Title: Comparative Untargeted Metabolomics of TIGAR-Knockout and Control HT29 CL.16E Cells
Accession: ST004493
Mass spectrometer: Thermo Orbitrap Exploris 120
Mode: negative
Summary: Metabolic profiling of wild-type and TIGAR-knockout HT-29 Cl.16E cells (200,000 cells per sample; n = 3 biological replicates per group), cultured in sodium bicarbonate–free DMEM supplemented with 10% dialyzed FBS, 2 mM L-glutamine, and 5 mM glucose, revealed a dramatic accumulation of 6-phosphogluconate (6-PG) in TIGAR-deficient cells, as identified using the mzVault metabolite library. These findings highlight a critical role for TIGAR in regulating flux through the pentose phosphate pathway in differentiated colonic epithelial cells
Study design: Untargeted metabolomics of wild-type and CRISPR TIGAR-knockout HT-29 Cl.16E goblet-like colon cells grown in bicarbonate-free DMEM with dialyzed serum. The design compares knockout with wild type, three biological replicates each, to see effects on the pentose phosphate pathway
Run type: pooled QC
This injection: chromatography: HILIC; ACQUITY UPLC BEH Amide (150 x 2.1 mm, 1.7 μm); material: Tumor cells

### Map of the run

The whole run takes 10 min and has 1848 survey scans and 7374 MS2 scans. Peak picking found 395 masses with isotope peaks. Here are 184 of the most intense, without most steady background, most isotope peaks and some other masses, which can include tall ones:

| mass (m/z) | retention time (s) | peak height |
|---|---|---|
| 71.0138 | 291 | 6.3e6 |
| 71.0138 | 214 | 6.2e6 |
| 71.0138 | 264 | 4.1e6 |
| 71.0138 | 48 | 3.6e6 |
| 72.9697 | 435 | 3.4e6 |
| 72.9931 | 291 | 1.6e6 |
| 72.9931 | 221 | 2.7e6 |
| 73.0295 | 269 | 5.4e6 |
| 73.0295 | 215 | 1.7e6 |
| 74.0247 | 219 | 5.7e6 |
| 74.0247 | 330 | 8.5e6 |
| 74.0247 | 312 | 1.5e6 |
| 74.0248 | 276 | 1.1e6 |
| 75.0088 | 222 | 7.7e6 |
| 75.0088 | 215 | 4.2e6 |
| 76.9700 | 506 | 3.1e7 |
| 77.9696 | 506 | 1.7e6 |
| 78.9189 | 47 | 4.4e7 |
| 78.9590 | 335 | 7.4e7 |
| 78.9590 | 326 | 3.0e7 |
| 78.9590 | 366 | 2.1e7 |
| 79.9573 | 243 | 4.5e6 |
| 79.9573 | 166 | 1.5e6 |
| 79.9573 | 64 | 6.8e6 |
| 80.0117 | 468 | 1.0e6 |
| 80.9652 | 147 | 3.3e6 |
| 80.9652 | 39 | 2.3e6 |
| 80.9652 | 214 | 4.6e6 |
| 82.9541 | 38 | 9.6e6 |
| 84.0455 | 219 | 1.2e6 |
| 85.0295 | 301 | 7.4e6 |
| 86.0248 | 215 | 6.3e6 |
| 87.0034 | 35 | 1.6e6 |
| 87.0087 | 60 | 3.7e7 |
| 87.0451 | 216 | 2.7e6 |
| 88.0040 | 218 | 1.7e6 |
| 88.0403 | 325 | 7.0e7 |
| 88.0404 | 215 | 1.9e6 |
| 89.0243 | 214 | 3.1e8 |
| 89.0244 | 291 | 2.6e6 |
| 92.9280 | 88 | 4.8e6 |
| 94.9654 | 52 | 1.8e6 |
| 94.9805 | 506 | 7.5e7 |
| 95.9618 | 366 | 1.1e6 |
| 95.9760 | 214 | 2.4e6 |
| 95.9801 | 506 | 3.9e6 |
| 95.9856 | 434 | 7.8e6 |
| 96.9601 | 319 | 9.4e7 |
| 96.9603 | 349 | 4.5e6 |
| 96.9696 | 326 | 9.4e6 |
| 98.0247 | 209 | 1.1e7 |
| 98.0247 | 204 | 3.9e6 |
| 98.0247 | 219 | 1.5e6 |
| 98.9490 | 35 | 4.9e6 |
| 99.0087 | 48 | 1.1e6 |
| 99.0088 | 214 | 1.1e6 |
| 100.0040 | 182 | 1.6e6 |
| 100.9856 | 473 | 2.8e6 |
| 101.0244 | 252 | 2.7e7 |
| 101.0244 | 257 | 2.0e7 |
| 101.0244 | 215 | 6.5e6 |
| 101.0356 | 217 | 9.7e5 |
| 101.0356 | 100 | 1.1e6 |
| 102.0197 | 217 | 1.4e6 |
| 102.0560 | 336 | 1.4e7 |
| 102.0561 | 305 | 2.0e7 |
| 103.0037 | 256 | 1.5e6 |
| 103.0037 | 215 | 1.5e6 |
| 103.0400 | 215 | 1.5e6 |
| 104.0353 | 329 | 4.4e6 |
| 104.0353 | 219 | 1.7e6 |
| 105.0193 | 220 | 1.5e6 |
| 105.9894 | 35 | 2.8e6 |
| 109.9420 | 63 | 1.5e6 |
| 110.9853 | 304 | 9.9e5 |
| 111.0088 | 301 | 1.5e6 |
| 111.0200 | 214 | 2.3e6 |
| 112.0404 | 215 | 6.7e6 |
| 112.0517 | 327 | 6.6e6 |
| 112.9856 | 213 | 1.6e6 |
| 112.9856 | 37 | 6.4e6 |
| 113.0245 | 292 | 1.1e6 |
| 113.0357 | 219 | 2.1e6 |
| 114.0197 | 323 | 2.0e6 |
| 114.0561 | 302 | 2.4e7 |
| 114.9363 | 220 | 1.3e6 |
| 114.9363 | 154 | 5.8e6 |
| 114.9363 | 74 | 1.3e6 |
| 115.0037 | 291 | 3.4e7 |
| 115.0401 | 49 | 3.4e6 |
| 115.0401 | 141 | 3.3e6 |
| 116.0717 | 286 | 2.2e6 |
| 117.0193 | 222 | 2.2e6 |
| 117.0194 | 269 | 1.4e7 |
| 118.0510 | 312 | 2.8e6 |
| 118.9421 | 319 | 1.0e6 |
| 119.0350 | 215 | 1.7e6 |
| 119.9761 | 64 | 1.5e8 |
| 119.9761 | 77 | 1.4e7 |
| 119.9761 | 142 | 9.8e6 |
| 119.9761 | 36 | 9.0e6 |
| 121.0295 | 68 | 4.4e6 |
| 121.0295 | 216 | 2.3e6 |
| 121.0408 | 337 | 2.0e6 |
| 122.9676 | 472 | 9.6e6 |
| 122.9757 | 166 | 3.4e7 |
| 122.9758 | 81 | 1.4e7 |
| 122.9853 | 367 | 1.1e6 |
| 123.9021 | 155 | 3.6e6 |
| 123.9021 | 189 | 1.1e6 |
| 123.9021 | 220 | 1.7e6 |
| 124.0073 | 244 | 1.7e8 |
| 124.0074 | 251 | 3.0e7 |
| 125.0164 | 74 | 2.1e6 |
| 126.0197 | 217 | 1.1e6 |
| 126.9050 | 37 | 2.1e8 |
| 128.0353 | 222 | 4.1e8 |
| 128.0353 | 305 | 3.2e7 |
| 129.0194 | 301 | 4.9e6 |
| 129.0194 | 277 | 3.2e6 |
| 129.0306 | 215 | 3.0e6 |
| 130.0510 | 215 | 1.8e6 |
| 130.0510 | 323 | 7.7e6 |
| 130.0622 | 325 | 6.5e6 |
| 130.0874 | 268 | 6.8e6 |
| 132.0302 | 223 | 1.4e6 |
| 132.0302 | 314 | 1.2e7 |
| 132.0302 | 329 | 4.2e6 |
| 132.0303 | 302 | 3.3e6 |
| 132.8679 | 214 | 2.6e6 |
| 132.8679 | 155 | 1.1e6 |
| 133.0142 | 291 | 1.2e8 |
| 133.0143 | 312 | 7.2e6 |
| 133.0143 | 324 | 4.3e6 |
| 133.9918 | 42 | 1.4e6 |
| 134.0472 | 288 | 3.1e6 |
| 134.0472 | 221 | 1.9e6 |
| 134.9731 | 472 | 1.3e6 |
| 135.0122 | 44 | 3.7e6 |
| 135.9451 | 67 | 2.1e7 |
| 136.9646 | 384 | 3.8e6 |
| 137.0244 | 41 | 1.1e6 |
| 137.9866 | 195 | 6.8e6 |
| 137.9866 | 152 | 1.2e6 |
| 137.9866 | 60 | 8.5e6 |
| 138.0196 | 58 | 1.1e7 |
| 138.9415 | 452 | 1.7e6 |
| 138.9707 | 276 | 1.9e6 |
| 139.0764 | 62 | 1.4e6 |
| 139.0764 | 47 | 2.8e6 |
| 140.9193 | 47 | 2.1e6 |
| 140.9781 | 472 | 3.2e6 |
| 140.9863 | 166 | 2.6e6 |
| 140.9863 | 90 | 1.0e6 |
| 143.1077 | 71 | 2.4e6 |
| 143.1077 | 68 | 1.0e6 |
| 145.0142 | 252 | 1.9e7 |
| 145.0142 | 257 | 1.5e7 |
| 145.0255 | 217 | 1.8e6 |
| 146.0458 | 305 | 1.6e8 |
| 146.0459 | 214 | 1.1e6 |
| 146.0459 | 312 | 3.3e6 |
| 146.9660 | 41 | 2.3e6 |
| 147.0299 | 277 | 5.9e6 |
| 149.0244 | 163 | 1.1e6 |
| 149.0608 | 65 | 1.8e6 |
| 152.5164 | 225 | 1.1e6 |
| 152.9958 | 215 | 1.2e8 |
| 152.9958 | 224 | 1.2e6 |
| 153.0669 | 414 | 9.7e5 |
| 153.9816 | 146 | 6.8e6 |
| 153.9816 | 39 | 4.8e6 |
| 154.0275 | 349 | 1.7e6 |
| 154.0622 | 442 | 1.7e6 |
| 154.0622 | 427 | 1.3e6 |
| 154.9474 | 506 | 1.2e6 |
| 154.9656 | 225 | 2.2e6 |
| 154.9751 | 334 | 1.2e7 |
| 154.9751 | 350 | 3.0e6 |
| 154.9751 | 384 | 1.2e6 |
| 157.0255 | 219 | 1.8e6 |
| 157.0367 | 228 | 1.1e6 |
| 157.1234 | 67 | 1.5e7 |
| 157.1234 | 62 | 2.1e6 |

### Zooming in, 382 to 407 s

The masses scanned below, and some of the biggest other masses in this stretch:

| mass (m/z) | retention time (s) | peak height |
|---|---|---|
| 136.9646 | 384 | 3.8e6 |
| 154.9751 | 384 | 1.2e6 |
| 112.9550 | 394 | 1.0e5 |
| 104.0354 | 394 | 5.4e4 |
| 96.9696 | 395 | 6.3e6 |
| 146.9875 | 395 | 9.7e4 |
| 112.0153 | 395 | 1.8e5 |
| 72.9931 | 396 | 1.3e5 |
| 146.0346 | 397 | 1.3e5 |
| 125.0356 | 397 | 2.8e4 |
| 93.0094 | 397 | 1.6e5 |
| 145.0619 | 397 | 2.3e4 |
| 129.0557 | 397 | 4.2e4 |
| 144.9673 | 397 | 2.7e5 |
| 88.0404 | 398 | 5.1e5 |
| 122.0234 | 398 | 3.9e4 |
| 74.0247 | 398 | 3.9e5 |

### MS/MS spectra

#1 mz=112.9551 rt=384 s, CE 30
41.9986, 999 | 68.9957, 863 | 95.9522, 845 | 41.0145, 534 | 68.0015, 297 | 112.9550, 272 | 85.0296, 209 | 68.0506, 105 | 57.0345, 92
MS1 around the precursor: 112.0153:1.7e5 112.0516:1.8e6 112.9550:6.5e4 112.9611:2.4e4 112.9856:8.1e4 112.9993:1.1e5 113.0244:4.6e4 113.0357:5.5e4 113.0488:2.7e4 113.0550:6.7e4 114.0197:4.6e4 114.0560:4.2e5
No confident formula. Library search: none. The spectrum may be mixed.

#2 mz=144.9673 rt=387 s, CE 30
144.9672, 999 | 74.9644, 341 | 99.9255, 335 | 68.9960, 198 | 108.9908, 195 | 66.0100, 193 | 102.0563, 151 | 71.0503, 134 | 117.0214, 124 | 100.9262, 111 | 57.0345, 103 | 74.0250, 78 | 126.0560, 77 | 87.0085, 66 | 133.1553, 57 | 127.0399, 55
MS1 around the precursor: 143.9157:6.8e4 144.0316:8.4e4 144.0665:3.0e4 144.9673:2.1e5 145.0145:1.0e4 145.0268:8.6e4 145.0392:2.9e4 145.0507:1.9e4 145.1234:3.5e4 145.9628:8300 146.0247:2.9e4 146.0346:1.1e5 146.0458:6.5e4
[M-H]- of C3H2ClF3O, probably 3-chloro-1,1,1-trifluoropropan-2-one, O=C(CCl)C(F)(F)F.

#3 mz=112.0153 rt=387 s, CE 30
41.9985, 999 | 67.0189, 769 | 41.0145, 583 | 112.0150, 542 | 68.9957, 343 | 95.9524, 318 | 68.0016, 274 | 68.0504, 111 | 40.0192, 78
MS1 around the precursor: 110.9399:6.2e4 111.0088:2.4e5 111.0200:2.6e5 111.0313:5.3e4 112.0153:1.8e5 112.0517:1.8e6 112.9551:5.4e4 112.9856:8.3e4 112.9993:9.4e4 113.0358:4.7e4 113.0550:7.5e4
Likely formula C3H3N3O2 ([M-H]-, ion C3H2N3O2-). Estimated probability 0.86. The spectrum may be mixed.
Peak assignments: 40.0192 C2H2N-; 41.9985 CNO-; 68.0016 C2N2O-•; 112.0150 C3H2N3O2- (precursor)
Structure candidates for C3H3N3O2 [M-H]-, most likely first: 0.18 2-amino-1H-imidazole-4,5-dione, NC1=NC(=O)C(=O)N1; 0.10 1H-1,3,5-triazine-2,4-dione, O=c1nc[nH]c(=O)[nH]1; 0.06 2H-1,2,4-triazine-3,5-dione, O=c1cn[nH]c(=O)[nH]1; 0.66 none of these

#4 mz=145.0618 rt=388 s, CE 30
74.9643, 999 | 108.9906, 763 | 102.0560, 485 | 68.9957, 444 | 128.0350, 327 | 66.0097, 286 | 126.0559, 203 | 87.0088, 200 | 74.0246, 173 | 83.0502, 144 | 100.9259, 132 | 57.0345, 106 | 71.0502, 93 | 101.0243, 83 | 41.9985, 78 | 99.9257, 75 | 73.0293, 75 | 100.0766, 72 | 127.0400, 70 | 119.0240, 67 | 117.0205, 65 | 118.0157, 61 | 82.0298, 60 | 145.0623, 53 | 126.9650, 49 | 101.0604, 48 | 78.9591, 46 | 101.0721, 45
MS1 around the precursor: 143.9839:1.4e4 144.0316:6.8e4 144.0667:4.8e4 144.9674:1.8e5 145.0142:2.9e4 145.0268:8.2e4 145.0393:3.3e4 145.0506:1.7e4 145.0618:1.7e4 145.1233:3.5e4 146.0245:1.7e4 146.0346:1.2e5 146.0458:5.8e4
The ion is C5H9N2O3-. The spectrum may be mixed.

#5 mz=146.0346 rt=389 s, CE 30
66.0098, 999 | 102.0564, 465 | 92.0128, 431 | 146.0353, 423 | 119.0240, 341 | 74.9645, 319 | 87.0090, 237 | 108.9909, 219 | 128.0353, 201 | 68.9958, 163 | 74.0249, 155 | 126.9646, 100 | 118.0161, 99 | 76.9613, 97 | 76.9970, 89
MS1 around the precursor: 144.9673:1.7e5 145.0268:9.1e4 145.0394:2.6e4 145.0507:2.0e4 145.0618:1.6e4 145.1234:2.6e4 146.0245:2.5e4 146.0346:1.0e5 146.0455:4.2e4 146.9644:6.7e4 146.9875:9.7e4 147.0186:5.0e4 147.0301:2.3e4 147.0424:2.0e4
Neutral losses: HCN to 119.0240. Low-mass fragments fit 87.0090 C3H3O3-, 74.0249 C2H4NO2-. No confident formula. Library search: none.

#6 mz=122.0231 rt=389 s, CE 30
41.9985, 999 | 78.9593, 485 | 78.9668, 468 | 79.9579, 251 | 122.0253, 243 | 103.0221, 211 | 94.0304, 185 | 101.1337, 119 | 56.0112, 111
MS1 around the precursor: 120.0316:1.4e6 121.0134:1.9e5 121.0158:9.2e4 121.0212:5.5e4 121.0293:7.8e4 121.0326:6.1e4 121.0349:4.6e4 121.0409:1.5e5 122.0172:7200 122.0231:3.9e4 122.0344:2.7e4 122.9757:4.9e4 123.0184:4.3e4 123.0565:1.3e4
Best ion formula, uncertain: C6H4NO2-. The spectrum may be mixed.

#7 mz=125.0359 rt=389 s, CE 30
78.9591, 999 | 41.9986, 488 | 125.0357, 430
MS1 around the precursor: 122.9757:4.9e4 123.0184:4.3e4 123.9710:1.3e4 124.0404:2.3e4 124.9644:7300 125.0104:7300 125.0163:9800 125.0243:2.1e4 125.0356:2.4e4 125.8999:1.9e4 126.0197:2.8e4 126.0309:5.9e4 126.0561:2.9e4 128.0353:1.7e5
The ion is C5H5N2O2-. A better scan would help confirm this. The spectrum may be mixed.

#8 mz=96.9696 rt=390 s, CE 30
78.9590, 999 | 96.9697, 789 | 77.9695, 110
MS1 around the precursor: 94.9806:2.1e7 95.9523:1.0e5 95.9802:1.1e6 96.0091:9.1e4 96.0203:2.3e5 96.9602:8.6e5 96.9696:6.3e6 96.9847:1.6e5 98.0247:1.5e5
The ion is H2O4P-. Possibly formed in the source. Estimated probability 0.92.
Peak assignments: 78.9590 O3P-; 96.9697 H2O4P- (precursor)

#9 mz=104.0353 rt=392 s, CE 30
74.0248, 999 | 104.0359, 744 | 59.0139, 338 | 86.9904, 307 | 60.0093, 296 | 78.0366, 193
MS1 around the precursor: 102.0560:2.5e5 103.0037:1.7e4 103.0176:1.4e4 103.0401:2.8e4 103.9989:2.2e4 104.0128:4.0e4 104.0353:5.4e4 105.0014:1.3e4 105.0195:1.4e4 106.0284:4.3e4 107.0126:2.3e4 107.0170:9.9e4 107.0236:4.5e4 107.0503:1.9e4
Likely formula C3H7NO3 ([M-H]-, ion C3H6NO3-). Estimated probability 0.97.
Peak assignments: 59.0139 C2H3O2-; 60.0093 CH2NO2-; 74.0248 C2H4NO2-; 104.0359 C3H6NO3- (precursor)
Structure candidates for C3H7NO3 [M-H]-, most likely first: 0.15 2-nitro-1-propanol, CC(CO)[N+](=O)[O-]; 0.10 SERINE, NC(CO)C(=O)O; 0.03 3-Nitropropanol, O=[N+]([O-])CCCO; 0.03 N,N-bis(hydroxymethyl)formamide, O=CN(CO)CO; 0.69 none of these

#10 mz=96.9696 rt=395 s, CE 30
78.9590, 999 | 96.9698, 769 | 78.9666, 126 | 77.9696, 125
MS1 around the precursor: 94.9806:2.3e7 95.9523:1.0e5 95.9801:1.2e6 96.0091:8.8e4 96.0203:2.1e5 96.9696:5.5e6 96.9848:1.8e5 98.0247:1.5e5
The ion is H2O4P-. Possibly formed in the source. Estimated probability 0.93.
Peak assignments: 78.9590 O3P-; 96.9698 H2O4P- (precursor)

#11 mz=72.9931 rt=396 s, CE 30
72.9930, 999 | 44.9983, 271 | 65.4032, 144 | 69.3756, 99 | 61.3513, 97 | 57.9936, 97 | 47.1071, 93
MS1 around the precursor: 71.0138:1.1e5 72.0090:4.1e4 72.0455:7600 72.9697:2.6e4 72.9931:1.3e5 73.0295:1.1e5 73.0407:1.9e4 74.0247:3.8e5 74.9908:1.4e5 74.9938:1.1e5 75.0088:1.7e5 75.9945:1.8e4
Likely formula C2H2O3 ([M-H]-, ion C2HO3-). The spectrum may be mixed.

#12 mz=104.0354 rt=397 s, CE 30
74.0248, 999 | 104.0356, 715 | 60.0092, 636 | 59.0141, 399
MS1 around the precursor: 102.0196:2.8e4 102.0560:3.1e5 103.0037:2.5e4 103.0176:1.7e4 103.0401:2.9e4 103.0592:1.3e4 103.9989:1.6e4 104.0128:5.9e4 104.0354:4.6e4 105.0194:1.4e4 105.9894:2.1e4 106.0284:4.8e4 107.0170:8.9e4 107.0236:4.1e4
Likely formula C3H7NO3 ([M-H]-, ion C3H6NO3-). Estimated probability 0.98.
Peak assignments: 59.0141 C2H3O2-; 60.0092 CH2NO2-; 74.0248 C2H4NO2-; 104.0356 C3H6NO3- (precursor)
Structure candidates for C3H7NO3 [M-H]-, most likely first: 0.15 2-nitro-1-propanol, CC(CO)[N+](=O)[O-]; 0.10 SERINE, NC(CO)C(=O)O; 0.03 3-Nitropropanol, O=[N+]([O-])CCCO; 0.03 N,N-bis(hydroxymethyl)formamide, O=CN(CO)CO; 0.69 none of these

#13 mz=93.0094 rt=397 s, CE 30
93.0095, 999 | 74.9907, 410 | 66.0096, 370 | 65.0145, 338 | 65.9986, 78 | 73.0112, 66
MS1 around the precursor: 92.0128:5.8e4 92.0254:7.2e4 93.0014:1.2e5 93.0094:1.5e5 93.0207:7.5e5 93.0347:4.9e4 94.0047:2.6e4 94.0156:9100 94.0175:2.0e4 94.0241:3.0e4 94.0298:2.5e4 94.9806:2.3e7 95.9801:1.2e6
Likely formula C4H2N2O ([M-H]-, ion C4HN2O-). The spectrum may be mixed.

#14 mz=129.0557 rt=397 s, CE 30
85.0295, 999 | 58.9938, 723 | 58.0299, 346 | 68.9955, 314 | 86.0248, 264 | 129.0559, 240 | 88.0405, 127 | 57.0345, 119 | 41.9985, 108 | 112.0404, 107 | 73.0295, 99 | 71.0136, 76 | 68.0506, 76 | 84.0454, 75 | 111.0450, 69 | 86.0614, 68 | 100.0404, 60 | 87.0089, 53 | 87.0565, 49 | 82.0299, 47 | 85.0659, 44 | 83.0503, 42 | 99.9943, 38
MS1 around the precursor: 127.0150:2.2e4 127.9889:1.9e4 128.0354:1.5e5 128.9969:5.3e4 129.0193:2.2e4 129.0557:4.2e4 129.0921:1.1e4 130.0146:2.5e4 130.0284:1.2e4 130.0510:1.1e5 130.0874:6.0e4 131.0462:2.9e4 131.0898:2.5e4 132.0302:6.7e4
The ion is C6H9O3-. The spectrum may be mixed.

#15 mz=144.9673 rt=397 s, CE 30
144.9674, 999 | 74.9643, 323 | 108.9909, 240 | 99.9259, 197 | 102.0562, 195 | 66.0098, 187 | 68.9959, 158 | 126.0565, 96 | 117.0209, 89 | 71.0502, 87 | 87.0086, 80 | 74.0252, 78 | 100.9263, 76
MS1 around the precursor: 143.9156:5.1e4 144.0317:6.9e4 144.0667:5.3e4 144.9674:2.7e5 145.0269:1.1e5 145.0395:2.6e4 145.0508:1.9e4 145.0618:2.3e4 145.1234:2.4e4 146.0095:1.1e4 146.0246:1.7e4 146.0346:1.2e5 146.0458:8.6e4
[M-H]- of C3H2ClF3O, probably 3-chloro-1,1,1-trifluoropropan-2-one, O=C(CCl)C(F)(F)F.

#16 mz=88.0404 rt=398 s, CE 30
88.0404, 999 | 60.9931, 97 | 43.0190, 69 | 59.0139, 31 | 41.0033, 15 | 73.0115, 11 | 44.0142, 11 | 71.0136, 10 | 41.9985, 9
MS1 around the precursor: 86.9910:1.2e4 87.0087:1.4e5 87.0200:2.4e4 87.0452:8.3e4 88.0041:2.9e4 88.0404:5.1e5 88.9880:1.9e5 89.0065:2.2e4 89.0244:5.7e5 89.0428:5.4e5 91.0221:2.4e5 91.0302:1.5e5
Neutral losses: NH3 to 71.0136, CH3NO to 43.0190. Low-mass fragments fit 71.0136 C3H3O2-, 59.0139 C2H3O2-, 43.0190 C2H3O-, 41.0033 C2HO-. No confident formula. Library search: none.

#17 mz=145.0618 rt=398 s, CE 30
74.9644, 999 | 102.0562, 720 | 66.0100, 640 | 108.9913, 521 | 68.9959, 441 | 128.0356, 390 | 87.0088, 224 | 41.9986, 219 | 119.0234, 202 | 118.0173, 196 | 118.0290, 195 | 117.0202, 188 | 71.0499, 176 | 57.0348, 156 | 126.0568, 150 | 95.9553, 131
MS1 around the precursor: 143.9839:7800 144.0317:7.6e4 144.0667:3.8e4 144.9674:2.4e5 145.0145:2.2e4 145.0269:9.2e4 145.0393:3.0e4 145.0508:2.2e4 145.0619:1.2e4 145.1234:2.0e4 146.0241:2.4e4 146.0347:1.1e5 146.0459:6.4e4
Likely formula C5H10N2O3 ([M-H]-, ion C5H9N2O3-). The spectrum may be mixed.

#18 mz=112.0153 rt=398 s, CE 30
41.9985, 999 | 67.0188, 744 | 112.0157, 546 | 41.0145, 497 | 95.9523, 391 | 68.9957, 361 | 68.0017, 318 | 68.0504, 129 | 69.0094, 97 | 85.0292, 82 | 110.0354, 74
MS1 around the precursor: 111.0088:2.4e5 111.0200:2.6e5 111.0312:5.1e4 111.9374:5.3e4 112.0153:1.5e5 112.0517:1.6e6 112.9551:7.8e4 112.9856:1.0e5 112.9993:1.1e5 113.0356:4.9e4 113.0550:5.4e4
Likely formula C3H3N3O2 ([M-H]-, ion C3H2N3O2-). Estimated probability 0.86. The spectrum may be mixed.
Peak assignments: 41.9985 CNO-; 68.0017 C2N2O-•; 69.0094 C2HN2O-; 112.0157 C3H2N3O2- (precursor)
Structure candidates for C3H3N3O2 [M-H]-, most likely first: 0.18 2-amino-1H-imidazole-4,5-dione, NC1=NC(=O)C(=O)N1; 0.10 1H-1,3,5-triazine-2,4-dione, O=c1nc[nH]c(=O)[nH]1; 0.06 2H-1,2,4-triazine-3,5-dione, O=c1cn[nH]c(=O)[nH]1; 0.66 none of these

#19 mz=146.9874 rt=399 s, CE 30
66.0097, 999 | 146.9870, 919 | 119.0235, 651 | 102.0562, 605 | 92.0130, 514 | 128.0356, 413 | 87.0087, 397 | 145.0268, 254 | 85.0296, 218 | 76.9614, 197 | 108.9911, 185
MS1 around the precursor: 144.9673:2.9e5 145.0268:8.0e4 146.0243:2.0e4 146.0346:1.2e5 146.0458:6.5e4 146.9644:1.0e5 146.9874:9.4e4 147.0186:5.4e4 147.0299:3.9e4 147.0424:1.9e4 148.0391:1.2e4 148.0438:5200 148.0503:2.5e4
Low-mass fragments fit 87.0087 C3H3O3-. No confident formula. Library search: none. The spectrum may be mixed.

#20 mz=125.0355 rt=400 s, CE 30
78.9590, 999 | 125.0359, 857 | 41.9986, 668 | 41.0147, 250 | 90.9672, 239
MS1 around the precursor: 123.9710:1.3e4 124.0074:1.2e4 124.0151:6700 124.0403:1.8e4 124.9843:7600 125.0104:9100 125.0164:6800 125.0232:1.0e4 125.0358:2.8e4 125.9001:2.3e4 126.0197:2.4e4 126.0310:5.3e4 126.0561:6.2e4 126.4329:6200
The ion is C5H5N2O2-. The spectrum may be mixed.

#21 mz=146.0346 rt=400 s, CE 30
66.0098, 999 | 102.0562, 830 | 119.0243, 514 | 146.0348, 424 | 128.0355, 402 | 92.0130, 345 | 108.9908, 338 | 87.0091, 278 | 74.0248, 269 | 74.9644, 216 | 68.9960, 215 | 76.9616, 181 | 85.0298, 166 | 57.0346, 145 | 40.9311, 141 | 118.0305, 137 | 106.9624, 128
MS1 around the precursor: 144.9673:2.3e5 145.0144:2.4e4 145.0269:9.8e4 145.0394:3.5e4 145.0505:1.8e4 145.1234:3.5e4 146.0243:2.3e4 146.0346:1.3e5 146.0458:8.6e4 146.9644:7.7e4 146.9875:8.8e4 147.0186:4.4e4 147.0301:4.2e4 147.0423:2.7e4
Neutral losses: HCN to 119.0243. Low-mass fragments fit 87.0091 C3H3O3-, 85.0298 C4H5O2-, 74.0248 C2H4NO2-. No confident formula. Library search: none.

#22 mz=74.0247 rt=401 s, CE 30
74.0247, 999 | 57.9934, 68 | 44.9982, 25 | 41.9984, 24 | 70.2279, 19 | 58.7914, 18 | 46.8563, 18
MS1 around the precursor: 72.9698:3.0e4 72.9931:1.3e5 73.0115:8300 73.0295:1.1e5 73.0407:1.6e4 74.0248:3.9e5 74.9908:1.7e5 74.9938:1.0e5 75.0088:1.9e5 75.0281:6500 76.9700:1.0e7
Likely formula C2H5NO2 ([M-H]-, ion C2H4NO2-). Estimated probability 0.99. Likely class: Carboxylic acids and derivatives.
Peak assignments: 41.9984 CNO-; 44.9982 CHO2-; 57.9934 CNO2-; 74.0247 C2H4NO2- (precursor)
Structure candidates for C2H5NO2 [M-H]-, most likely first: 0.42 Acetohydroxamic acid, CC(=O)NO; 0.05 Glycine, NCC(=O)O; 0.53 none of these

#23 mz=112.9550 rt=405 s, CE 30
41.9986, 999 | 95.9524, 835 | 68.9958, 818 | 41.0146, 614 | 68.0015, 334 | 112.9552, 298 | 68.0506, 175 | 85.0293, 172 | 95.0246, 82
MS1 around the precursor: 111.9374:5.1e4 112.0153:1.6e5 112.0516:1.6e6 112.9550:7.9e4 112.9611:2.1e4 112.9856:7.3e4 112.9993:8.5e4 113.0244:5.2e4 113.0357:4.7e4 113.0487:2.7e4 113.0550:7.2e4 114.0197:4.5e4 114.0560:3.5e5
No confident formula. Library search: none. The spectrum may be mixed.

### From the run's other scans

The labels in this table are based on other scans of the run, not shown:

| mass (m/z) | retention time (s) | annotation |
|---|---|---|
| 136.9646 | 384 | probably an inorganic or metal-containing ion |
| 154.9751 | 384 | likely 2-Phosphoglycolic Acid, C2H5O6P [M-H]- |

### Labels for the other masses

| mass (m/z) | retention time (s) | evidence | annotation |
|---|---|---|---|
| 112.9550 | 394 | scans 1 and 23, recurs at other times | not assigned (perhaps background, or a peak's tail) |
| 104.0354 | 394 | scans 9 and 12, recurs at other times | probably C3H7NO3 [M-H]- (perhaps background, or a peak's tail) |
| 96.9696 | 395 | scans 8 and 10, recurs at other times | probably H2O4P- (perhaps background, or a peak's tail) |
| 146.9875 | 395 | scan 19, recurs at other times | not assigned (perhaps background, or a peak's tail) |
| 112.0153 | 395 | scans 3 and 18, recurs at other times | probably C3H3N3O2 [M-H]- (the spectrum may be mixed) (perhaps background, or a peak's tail) |
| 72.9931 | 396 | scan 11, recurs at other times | probably C2H2O3 [M-H]- (the spectrum may be mixed) (perhaps background, or a peak's tail) |
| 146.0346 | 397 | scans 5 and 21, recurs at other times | not assigned (perhaps background, or a peak's tail) |
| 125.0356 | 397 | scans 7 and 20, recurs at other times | probably C5H5N2O2- (the spectrum may be mixed) (perhaps background, or a peak's tail) |
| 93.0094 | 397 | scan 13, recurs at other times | probably C4H2N2O [M-H]- (the spectrum may be mixed) (perhaps background, or a peak's tail) |
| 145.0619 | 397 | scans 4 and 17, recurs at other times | probably C5H10N2O3 [M-H]- (the spectrum may be mixed) (perhaps background, or a peak's tail) |
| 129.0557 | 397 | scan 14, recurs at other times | probably C6H9O3- (the spectrum may be mixed) (perhaps background, or a peak's tail) |
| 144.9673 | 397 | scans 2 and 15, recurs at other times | likely 3-chloro-1,1,1-trifluoropropan-2-one, C3H2ClF3O [M-H]- (perhaps background, or a peak's tail) |
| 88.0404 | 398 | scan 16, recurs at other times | not assigned (perhaps background, or a peak's tail) |
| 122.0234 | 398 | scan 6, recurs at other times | tentatively C6H4NO2- (the spectrum may be mixed) (perhaps background, or a peak's tail) |
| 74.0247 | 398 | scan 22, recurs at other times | probably C2H5NO2 [M-H]- (perhaps background, or a peak's tail) |